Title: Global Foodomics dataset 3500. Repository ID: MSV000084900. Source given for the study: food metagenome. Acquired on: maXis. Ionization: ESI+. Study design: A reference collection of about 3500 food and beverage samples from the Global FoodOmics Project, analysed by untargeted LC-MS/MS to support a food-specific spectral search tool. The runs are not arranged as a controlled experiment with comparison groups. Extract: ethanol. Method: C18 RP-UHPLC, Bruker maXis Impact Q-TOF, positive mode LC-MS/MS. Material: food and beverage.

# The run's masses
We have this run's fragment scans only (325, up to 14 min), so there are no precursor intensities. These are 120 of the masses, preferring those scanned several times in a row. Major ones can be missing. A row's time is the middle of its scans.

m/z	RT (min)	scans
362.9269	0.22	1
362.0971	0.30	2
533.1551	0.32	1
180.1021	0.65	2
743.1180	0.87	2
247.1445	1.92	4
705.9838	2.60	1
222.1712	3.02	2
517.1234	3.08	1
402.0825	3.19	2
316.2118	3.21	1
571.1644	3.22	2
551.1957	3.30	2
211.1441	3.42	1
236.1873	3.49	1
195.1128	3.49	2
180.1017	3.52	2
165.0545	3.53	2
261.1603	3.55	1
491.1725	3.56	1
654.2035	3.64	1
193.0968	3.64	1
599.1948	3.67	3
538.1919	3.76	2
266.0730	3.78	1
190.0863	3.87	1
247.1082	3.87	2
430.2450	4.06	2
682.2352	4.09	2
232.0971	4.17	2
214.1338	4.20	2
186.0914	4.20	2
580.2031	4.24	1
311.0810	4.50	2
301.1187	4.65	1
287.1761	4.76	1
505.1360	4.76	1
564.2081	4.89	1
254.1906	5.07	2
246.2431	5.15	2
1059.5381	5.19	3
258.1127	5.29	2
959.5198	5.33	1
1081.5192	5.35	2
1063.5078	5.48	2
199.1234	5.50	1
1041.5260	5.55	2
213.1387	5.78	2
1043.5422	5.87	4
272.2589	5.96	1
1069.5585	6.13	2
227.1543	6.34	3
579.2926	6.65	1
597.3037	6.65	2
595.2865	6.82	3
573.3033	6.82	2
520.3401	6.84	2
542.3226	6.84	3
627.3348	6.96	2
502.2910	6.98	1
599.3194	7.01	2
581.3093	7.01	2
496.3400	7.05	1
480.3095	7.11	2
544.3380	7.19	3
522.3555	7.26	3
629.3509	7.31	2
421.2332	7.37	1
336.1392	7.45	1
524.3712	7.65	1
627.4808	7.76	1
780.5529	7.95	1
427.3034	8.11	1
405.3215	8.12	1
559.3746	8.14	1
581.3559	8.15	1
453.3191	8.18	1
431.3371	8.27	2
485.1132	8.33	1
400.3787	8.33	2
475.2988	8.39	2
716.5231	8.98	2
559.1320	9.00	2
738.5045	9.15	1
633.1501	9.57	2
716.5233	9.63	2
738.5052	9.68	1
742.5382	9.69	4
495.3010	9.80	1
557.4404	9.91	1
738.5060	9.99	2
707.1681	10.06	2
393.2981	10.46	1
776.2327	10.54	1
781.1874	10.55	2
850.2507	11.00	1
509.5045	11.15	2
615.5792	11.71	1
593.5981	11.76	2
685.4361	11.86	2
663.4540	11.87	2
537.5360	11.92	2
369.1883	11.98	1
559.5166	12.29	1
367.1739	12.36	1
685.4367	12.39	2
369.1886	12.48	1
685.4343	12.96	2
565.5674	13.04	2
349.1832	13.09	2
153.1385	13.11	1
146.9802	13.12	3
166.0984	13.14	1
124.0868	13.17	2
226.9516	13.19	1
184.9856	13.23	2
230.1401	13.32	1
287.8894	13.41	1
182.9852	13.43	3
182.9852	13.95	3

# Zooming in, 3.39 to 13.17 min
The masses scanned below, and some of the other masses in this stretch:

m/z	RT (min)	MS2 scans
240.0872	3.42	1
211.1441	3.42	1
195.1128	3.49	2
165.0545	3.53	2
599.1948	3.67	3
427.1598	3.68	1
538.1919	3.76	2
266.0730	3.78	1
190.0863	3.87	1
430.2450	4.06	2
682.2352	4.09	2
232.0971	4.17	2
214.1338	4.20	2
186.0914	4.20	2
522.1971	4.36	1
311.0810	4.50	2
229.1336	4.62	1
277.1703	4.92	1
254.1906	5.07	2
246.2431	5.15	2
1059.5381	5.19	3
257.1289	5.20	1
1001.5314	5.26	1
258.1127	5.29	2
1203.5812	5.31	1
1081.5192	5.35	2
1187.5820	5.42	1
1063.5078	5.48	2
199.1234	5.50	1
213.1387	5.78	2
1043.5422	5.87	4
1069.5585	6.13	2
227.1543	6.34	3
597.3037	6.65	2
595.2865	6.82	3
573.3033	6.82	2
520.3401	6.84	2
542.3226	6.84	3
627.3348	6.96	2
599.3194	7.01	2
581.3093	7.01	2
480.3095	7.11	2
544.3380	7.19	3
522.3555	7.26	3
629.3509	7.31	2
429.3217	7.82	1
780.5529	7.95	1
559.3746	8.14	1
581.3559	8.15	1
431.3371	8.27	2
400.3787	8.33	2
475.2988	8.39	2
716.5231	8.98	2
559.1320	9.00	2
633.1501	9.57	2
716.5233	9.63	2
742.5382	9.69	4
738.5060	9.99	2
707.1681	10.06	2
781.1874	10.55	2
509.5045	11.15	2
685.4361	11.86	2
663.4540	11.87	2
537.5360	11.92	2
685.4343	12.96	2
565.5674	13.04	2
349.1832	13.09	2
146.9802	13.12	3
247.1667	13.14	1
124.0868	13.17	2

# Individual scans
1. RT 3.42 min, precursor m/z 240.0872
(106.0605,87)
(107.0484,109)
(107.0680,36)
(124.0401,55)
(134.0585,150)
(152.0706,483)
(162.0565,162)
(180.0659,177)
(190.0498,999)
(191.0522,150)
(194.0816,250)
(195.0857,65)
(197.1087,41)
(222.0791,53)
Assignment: Likely formula C11H13NO5 ([M+H]+, ion C11H14NO5+). Confidence 0.98.
Peak formulas, by exact mass:
107.0484: C7H7O+
124.0401: C6H6NO2+
152.0706: C8H10NO2+
180.0659: C9H10NO3+
190.0498: C10H8NO3+
194.0816: C10H12NO3+
Candidates for C11H13NO5 [M+H]+, with the chance of each:
monocillinol B, C=C1OC2C=C(C(=O)OC)CC(O)C2NC1=O, p=29%
other, p=71%

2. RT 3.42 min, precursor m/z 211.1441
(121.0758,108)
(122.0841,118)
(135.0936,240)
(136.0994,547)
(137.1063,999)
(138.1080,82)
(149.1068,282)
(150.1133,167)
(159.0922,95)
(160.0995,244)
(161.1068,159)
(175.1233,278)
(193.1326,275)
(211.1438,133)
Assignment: Likely formula C11H18N2O2 ([M+H]+, ion C11H19N2O2+). Confidence 0.98.
Peak formulas, by exact mass:
121.0758: C7H9N2+
122.0841: C7H10N2+•
136.0994: C8H12N2+•
137.1063: C8H13N2+
149.1068: C9H13N2+
159.0922: C10H11N2+
160.0995: C10H12N2+•
161.1068: C10H13N2+
175.1233: C11H15N2+
193.1326: C11H17N2O+
211.1438: precursor

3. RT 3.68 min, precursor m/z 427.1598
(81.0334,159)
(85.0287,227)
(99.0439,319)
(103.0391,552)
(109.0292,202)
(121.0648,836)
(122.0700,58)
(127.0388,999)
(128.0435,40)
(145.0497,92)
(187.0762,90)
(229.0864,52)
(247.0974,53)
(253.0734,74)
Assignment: Composition C20H27O10+; not identified further. Confidence 1.00.
Peak formulas, by exact mass:
81.0334: C5H5O+
85.0287: C4H5O2+
99.0439: C5H7O2+
103.0391: C4H7O3+
109.0292: C6H5O2+
121.0648: C8H9O+
127.0388: C6H7O3+
145.0497: C6H9O4+
187.0762: C12H11O2+
229.0864: C14H13O3+
247.0974: C14H15O4+
Candidates for C20H28O11 [M+H-H2O]+, with the chance of each:
CC(O)(CC(=O)O)CC(=O)OCC1OC(Oc2ccc(CCO)cc2)C(O)C(O)C1O, p=21%
other, p=79%

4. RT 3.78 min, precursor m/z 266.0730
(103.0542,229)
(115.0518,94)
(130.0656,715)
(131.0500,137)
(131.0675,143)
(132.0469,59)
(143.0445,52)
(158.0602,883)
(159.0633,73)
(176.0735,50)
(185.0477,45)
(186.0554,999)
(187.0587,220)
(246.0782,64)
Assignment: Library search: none. No confident formula.

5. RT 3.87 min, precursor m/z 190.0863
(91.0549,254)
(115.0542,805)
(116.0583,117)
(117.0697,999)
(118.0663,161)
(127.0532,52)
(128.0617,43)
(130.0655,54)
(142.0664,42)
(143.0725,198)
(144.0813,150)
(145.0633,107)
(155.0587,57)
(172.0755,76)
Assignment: Likely formula C11H11NO2 ([M+H]+, ion C11H12NO2+). Confidence 0.93.
Peak formulas, by exact mass:
91.0549: C7H7+
115.0542: C9H7+
117.0697: C9H9+
130.0655: C9H8N+
143.0725: C10H9N+•
144.0813: C10H10N+
172.0755: C11H10NO+

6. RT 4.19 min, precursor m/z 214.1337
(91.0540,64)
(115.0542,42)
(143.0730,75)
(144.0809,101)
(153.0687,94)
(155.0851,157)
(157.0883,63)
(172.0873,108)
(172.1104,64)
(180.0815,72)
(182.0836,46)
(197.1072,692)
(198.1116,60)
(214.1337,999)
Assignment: Likely formula C13H15N3 ([M+H]+, ion C13H16N3+). Confidence 0.98.
Peak formulas, by exact mass:
91.0540: C7H7+
115.0542: C9H7+
143.0730: C10H9N+•
144.0809: C10H10N+
155.0851: C12H11+
172.0873: C10H10N3+
197.1072: C13H13N2+
214.1337: precursor

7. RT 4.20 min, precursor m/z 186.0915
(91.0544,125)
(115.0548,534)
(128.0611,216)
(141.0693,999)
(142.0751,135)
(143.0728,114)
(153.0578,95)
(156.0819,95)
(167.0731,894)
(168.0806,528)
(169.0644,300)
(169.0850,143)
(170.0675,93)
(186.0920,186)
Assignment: Likely formula C12H11NO ([M+H]+, ion C12H12NO+). Confidence 0.99.
Peak formulas, by exact mass:
91.0544: C7H7+
115.0548: C9H7+
128.0611: C10H8+•
141.0693: C11H9+
167.0731: C12H9N+•
168.0806: C12H10N+
169.0644: C12H9O+
186.0920: precursor

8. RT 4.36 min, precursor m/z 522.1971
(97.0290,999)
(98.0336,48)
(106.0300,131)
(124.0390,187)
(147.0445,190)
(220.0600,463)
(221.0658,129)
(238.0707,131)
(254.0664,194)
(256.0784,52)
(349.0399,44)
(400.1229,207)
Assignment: Likely formula C25H31NO11 ([M+H]+, ion C25H32NO11+). Confidence 0.96. Class: Organooxygen compounds.
Peak formulas, by exact mass:
97.0290: C5H5O2+
124.0390: C6H6NO2+
147.0445: C9H7O2+
220.0600: C11H10NO4+
238.0707: C11H12NO5+
254.0664: C11H12NO6+
400.1229: C17H22NO10+
Candidates for C25H31NO11 [M+H]+, with the chance of each:
O=C(OCC1(O)COC(OC2C(OCCc3ccccc3)OC(CO)C(O)C2O)C1O)c1cccnc1 (in silico), p=17%
other, p=83%

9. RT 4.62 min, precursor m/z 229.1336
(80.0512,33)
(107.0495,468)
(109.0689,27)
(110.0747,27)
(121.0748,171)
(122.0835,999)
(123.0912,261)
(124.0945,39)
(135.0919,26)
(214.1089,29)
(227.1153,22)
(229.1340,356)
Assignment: Likely formula C14H16N2O ([M+H]+, ion C14H17N2O+). Confidence 1.00.
Peak formulas, by exact mass:
107.0495: C7H7O+
122.0835: C7H10N2+•
123.0912: C7H11N2+
229.1340: precursor

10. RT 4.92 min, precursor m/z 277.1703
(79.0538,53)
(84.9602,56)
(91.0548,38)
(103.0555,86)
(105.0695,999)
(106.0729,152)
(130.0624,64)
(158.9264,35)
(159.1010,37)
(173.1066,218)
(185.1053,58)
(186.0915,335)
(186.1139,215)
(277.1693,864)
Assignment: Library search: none. No confident formula. By mass alone: 105.0695 C8H9+, 79.0538 C6H7+.

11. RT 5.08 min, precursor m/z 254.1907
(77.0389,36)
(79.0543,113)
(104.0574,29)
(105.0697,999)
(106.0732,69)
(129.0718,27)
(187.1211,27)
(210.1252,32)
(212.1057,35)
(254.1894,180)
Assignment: Composition C18H24N+; not identified further. Confidence 0.99.
Peak formulas, by exact mass:
79.0543: C6H7+
105.0697: C8H9+
254.1894: precursor

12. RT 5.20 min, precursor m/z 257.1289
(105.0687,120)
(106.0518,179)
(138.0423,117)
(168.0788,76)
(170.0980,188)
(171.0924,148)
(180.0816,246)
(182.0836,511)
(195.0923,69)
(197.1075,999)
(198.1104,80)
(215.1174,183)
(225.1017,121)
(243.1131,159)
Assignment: Composition C15H17N2O2+; not identified further. Confidence 1.00.
Peak formulas, by exact mass:
106.0518: C6H6N2+•
138.0423: C6H6N2O2+•
171.0924: C11H11N2+
180.0816: C13H10N+
182.0836: C12H10N2+•
195.0923: C13H11N2+
197.1075: C13H13N2+
215.1174: C13H15N2O+
225.1017: C14H13N2O+
243.1131: C14H15N2O2+

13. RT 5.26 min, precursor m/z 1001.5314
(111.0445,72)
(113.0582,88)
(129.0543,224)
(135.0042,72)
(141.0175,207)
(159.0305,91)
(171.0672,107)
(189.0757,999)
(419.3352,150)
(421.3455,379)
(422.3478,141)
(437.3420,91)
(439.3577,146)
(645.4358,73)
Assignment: Likely formula C50H80O20 ([M+H]+, ion C50H81O20+). Confidence 0.73.
Peak formulas, by exact mass:
111.0445: C6H7O2+
129.0543: C6H9O3+
141.0175: C6H5O4+
189.0757: C8H13O5+
419.3352: C23H47O6+
421.3455: C30H45O+
437.3420: C30H45O2+
439.3577: C30H47O2+
645.4358: C38H61O8+

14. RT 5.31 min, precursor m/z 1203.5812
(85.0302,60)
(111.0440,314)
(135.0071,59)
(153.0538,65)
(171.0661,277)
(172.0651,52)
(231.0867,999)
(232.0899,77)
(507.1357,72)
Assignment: Tentative composition C58H91O26+. Confidence 0.72.
Peak formulas, by exact mass:
111.0440: C6H7O2+
153.0538: C8H9O3+
171.0661: C8H11O4+
231.0867: C10H15O6+
507.1357: C20H27O15+

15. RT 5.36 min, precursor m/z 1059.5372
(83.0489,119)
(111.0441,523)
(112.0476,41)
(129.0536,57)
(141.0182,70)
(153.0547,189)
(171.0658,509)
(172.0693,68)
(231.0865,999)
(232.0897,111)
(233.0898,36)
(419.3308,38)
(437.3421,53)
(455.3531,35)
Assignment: Composition C52H83O22+; not identified further. Confidence 0.99.
Peak formulas, by exact mass:
83.0489: C5H7O+
111.0441: C6H7O2+
129.0536: C6H9O3+
141.0182: C6H5O4+
153.0547: C8H9O3+
171.0658: C8H11O4+
231.0865: C10H15O6+
437.3421: C30H45O2+

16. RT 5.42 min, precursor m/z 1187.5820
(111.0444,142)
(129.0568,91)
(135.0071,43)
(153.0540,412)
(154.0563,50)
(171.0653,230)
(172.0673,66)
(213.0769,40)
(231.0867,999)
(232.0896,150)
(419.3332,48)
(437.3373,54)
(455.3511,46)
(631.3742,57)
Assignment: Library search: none. No confident formula. By mass alone: 171.0653 C8H11O4+, 111.0444 C6H7O2+.

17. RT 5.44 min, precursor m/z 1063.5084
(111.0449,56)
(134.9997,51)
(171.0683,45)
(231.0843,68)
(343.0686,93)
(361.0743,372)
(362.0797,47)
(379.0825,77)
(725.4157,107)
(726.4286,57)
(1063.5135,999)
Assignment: Likely formula C52H80O21 ([M+Na]+, ion C52H80NaO21+). Confidence 0.96.
Peak formulas, by exact mass:
111.0449: C6H7O2+
231.0843: C8H16NaO6+
361.0743: C12H18NaO11+
725.4157: C31H65O18+
1063.5135: precursor

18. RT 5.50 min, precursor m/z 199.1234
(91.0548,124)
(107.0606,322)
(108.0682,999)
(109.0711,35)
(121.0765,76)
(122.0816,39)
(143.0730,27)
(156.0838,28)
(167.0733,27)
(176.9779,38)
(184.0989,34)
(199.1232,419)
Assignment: Likely formula C13H14N2 ([M+H]+, ion C13H15N2+). Confidence 0.99.
Peak formulas, by exact mass:
91.0548: C7H7+
107.0606: C6H7N2+
108.0682: C6H8N2+•
121.0765: C7H9N2+
199.1232: precursor

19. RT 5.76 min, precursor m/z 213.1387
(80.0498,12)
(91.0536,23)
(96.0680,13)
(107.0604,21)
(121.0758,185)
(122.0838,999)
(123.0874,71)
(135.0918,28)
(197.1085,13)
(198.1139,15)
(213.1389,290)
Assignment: Likely formula C14H16N2 ([M+H]+, ion C14H17N2+). Confidence 1.00.
Peak formulas, by exact mass:
121.0758: C7H9N2+
122.0838: C7H10N2+•
213.1389: precursor
Candidates for C14H16N2 [M+H]+, with the chance of each:
3,5-dimethyl-2-(2-phenylethyl)pyrazine, Cc1cnc(CCc2ccccc2)c(C)n1, p=9%
2,5-dimethyl-3-(2-phenylethyl)pyrazine, Cc1cnc(C)c(CCc2ccccc2)n1 (in silico), p=3%
other, p=88%

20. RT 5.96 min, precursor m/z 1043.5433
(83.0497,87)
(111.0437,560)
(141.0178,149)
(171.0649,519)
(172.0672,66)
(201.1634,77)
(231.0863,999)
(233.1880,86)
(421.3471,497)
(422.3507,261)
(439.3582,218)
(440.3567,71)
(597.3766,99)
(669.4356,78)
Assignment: Likely formula C52H82O21 ([M+H]+, ion C52H83O21+). Confidence 0.96. Class: Prenol lipids.
Peak formulas, by exact mass:
83.0497: C5H7O+
111.0437: C6H7O2+
141.0178: C6H5O4+
171.0649: C8H11O4+
201.1634: C15H21+
231.0863: C10H15O6+
421.3471: C30H45O+
439.3582: C30H47O2+
597.3766: C36H53O7+
669.4356: C40H61O8+

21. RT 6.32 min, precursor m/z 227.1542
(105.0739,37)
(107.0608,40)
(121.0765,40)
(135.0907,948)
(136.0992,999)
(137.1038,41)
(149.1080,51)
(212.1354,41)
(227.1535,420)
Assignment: Likely formula C15H18N2 ([M+H]+, ion C15H19N2+). Confidence 0.98.
Peak formulas, by exact mass:
107.0608: C6H7N2+
135.0907: C8H11N2+
136.0992: C8H12N2+•
149.1080: C9H13N2+
227.1535: precursor
Candidates for C15H18N2 [M+H]+, with the chance of each:
2,3,5-trimethyl-6-(2-phenylethyl)pyrazine, Cc1nc(C)c(CCc2ccccc2)nc1C, p=35%
other, p=65%

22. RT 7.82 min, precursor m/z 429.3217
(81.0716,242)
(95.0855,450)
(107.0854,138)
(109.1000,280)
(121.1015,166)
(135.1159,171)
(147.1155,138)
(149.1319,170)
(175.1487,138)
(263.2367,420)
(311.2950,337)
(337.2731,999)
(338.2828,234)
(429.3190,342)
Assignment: Likely formula C24H44O6 ([M+H]+, ion C24H45O6+). Confidence 0.99.
Peak formulas, by exact mass:
95.0855: C7H11+
107.0854: C8H11+
121.1015: C9H13+
135.1159: C10H15+
149.1319: C11H17+
175.1487: C13H19+
263.2367: C18H31O+
311.2950: C20H39O2+
337.2731: C21H37O3+
429.3190: precursor
Candidates for C24H44O6 [M+H]+, with the chance of each:
CCCCCC=CCC=CCCCCCCCC(=O)OCC(O)COCC(O)CO (in silico), p=17%
CCCCCC=CCC=CCCCCCCCC(=O)OCC(CO)OCC(O)CO, p=11%
other, p=72%

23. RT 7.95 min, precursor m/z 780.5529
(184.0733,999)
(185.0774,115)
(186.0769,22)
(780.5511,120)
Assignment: Likely formula C44H78NO8P ([M+H]+, ion C44H79NO8P+). Confidence 0.97.
Peak formulas, by exact mass:
184.0733: C5H15NO4P+
780.5511: precursor

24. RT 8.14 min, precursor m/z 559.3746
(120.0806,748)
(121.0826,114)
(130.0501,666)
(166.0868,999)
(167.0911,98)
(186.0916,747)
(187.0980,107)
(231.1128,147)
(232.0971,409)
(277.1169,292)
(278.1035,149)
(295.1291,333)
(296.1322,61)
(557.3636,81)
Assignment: Likely formula C32H50N2O6 ([M+H]+, ion C32H51N2O6+). Confidence 0.97.
Peak formulas, by exact mass:
120.0806: C8H10N+
130.0501: C5H8NO3+
166.0868: C9H12NO2+
186.0916: C12H12NO+
231.1128: C13H15N2O2+
232.0971: C13H14NO3+
295.1291: C14H19N2O5+
Candidates for C32H50N2O6 [M+H]+, with the chance of each:
CCCCCCCCC=CCCCCCCCC(=O)NC(CCC(=O)NC(Cc1ccccc1)C(=O)O)C(=O)O (in silico), p=22%
other, p=78%

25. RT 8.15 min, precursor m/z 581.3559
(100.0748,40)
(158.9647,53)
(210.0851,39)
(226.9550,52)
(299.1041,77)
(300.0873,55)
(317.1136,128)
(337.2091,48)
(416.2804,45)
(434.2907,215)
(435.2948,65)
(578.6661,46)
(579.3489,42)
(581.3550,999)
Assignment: Elutes with scan 24, and the two masses fit one molecule, C32H50N2O6, as [M+H]+ there and [M+Na]+ here. The ion is then C32H50N2NaO6+.
Peak formulas, by exact mass:
100.0748: C5H10NO+
300.0873: C16H14NO5+
337.2091: C16H30N2NaO4+
416.2804: C25H38NO4+
434.2907: C25H40NO5+

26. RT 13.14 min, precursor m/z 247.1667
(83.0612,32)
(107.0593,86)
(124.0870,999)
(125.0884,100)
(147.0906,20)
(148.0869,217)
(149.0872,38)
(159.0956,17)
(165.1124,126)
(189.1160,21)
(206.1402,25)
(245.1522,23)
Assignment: Composition C12H19N6+; not identified further. Another ion of the same compound would help confirm this. Confidence 0.97.
Peak formulas, by exact mass:
124.0870: C6H10N3+
148.0869: C8H10N3+

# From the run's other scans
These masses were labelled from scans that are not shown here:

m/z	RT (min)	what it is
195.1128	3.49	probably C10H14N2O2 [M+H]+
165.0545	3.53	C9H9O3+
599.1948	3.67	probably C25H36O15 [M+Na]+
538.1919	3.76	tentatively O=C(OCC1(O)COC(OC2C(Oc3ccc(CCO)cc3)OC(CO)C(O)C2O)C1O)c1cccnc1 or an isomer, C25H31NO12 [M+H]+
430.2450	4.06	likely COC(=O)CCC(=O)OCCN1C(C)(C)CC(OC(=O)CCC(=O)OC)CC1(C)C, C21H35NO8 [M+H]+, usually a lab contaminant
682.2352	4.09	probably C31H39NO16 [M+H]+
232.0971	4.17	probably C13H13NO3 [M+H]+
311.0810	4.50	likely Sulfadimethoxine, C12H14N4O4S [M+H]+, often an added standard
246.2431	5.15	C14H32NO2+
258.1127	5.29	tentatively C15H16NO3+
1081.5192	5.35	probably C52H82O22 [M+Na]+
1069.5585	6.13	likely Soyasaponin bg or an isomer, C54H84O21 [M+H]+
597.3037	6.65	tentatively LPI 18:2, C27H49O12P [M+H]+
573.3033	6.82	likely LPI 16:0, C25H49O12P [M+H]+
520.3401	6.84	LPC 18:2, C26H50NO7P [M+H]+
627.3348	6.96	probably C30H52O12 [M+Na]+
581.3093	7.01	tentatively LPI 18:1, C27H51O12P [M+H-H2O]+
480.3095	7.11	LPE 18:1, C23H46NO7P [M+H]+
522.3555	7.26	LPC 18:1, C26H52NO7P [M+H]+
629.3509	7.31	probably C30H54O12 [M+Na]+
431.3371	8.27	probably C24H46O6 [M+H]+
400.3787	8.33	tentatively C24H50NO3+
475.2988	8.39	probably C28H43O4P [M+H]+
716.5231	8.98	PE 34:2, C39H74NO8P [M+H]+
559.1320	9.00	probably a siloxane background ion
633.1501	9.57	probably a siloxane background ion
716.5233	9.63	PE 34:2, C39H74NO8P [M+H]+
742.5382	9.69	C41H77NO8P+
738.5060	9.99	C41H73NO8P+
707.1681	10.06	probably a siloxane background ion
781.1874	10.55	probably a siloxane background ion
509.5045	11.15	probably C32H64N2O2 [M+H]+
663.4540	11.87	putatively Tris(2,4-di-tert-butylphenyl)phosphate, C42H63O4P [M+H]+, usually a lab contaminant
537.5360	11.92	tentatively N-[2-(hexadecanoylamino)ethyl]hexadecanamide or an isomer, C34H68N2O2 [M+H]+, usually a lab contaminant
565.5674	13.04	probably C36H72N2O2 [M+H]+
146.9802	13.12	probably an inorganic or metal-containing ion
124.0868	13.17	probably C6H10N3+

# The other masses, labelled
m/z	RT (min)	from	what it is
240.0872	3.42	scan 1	probably C11H13NO5 [M+H]+
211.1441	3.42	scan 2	probably C11H18N2O2 [M+H]+
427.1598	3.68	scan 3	C20H27O10+
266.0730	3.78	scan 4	unassigned
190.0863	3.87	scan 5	probably C11H11NO2 [M+H]+
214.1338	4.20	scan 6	probably C13H15N3 [M+H]+
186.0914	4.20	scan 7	probably C12H11NO [M+H]+
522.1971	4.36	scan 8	probably C25H31NO11 [M+H]+
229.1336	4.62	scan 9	probably C14H16N2O [M+H]+
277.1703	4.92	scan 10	unassigned
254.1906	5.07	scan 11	C18H24N+
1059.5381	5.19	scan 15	C52H83O22+
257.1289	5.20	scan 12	C15H17N2O2+
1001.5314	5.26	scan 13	probably C50H80O20 [M+H]+
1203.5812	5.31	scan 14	tentatively C58H91O26+
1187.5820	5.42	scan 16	unassigned
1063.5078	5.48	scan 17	probably C52H80O21 [M+Na]+
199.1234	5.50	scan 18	probably C13H14N2 [M+H]+
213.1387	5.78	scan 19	probably C14H16N2 [M+H]+
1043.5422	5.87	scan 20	probably C52H82O21 [M+H]+
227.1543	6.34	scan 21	probably C15H18N2 [M+H]+
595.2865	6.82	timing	probably [M+Na]+ of the molecule that gives 573.3033 (likely LPI 16:0)
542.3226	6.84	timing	probably [M+Na]+ of the molecule that gives 520.3401 (LPC 18:2)
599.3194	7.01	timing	probably [M+H]+ of the molecule that gives 581.3093 (tentatively LPI 18:1)
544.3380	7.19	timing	probably [M+Na]+ of the molecule that gives 522.3555 (LPC 18:1)
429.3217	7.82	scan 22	probably C24H44O6 [M+H]+
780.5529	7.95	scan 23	probably C44H78NO8P [M+H]+
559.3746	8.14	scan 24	probably C32H50N2O6 [M+H]+
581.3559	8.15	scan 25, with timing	probably [M+Na]+ of the molecule that gives 559.3746 (C32H50N2O6)
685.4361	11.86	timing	probably [M+Na]+ of the molecule that gives 663.4540 (putatively Tris(2,4-di-tert-butylphenyl)phosphate), usually a lab contaminant
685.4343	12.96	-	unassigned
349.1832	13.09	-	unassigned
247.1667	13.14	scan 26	probably C12H19N6+

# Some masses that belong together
- At 6.82 min, 2 masses probably come from one molecule, likely LPI 16:0 (C25H49O12P): 573.3033 [M+H]+ and 595.2865 [M+Na]+.
- At 6.84 min, 2 masses probably come from one molecule, LPC 18:2 (C26H50NO7P): 520.3401 [M+H]+ and 542.3226 [M+Na]+.
- At 7.01 min, 2 masses probably come from one molecule, tentatively LPI 18:1 (C27H51O12P): 581.3093 [M+H-H2O]+ and 599.3194 [M+H]+.
- At 7.26 min, 2 masses probably come from one molecule, LPC 18:1 (C26H52NO7P): 522.3555 [M+H]+ and 544.3380 [M+Na]+.
- At 8.14 min, 2 masses probably come from one molecule, C32H50N2O6: 559.3746 [M+H]+ and 581.3559 [M+Na]+.
- At 11.87 min, 2 masses probably come from one molecule, putatively Tris(2,4-di-tert-butylphenyl)phosphate (C42H63O4P), usually a lab contaminant: 663.4540 [M+H]+ and 685.4361 [M+Na]+.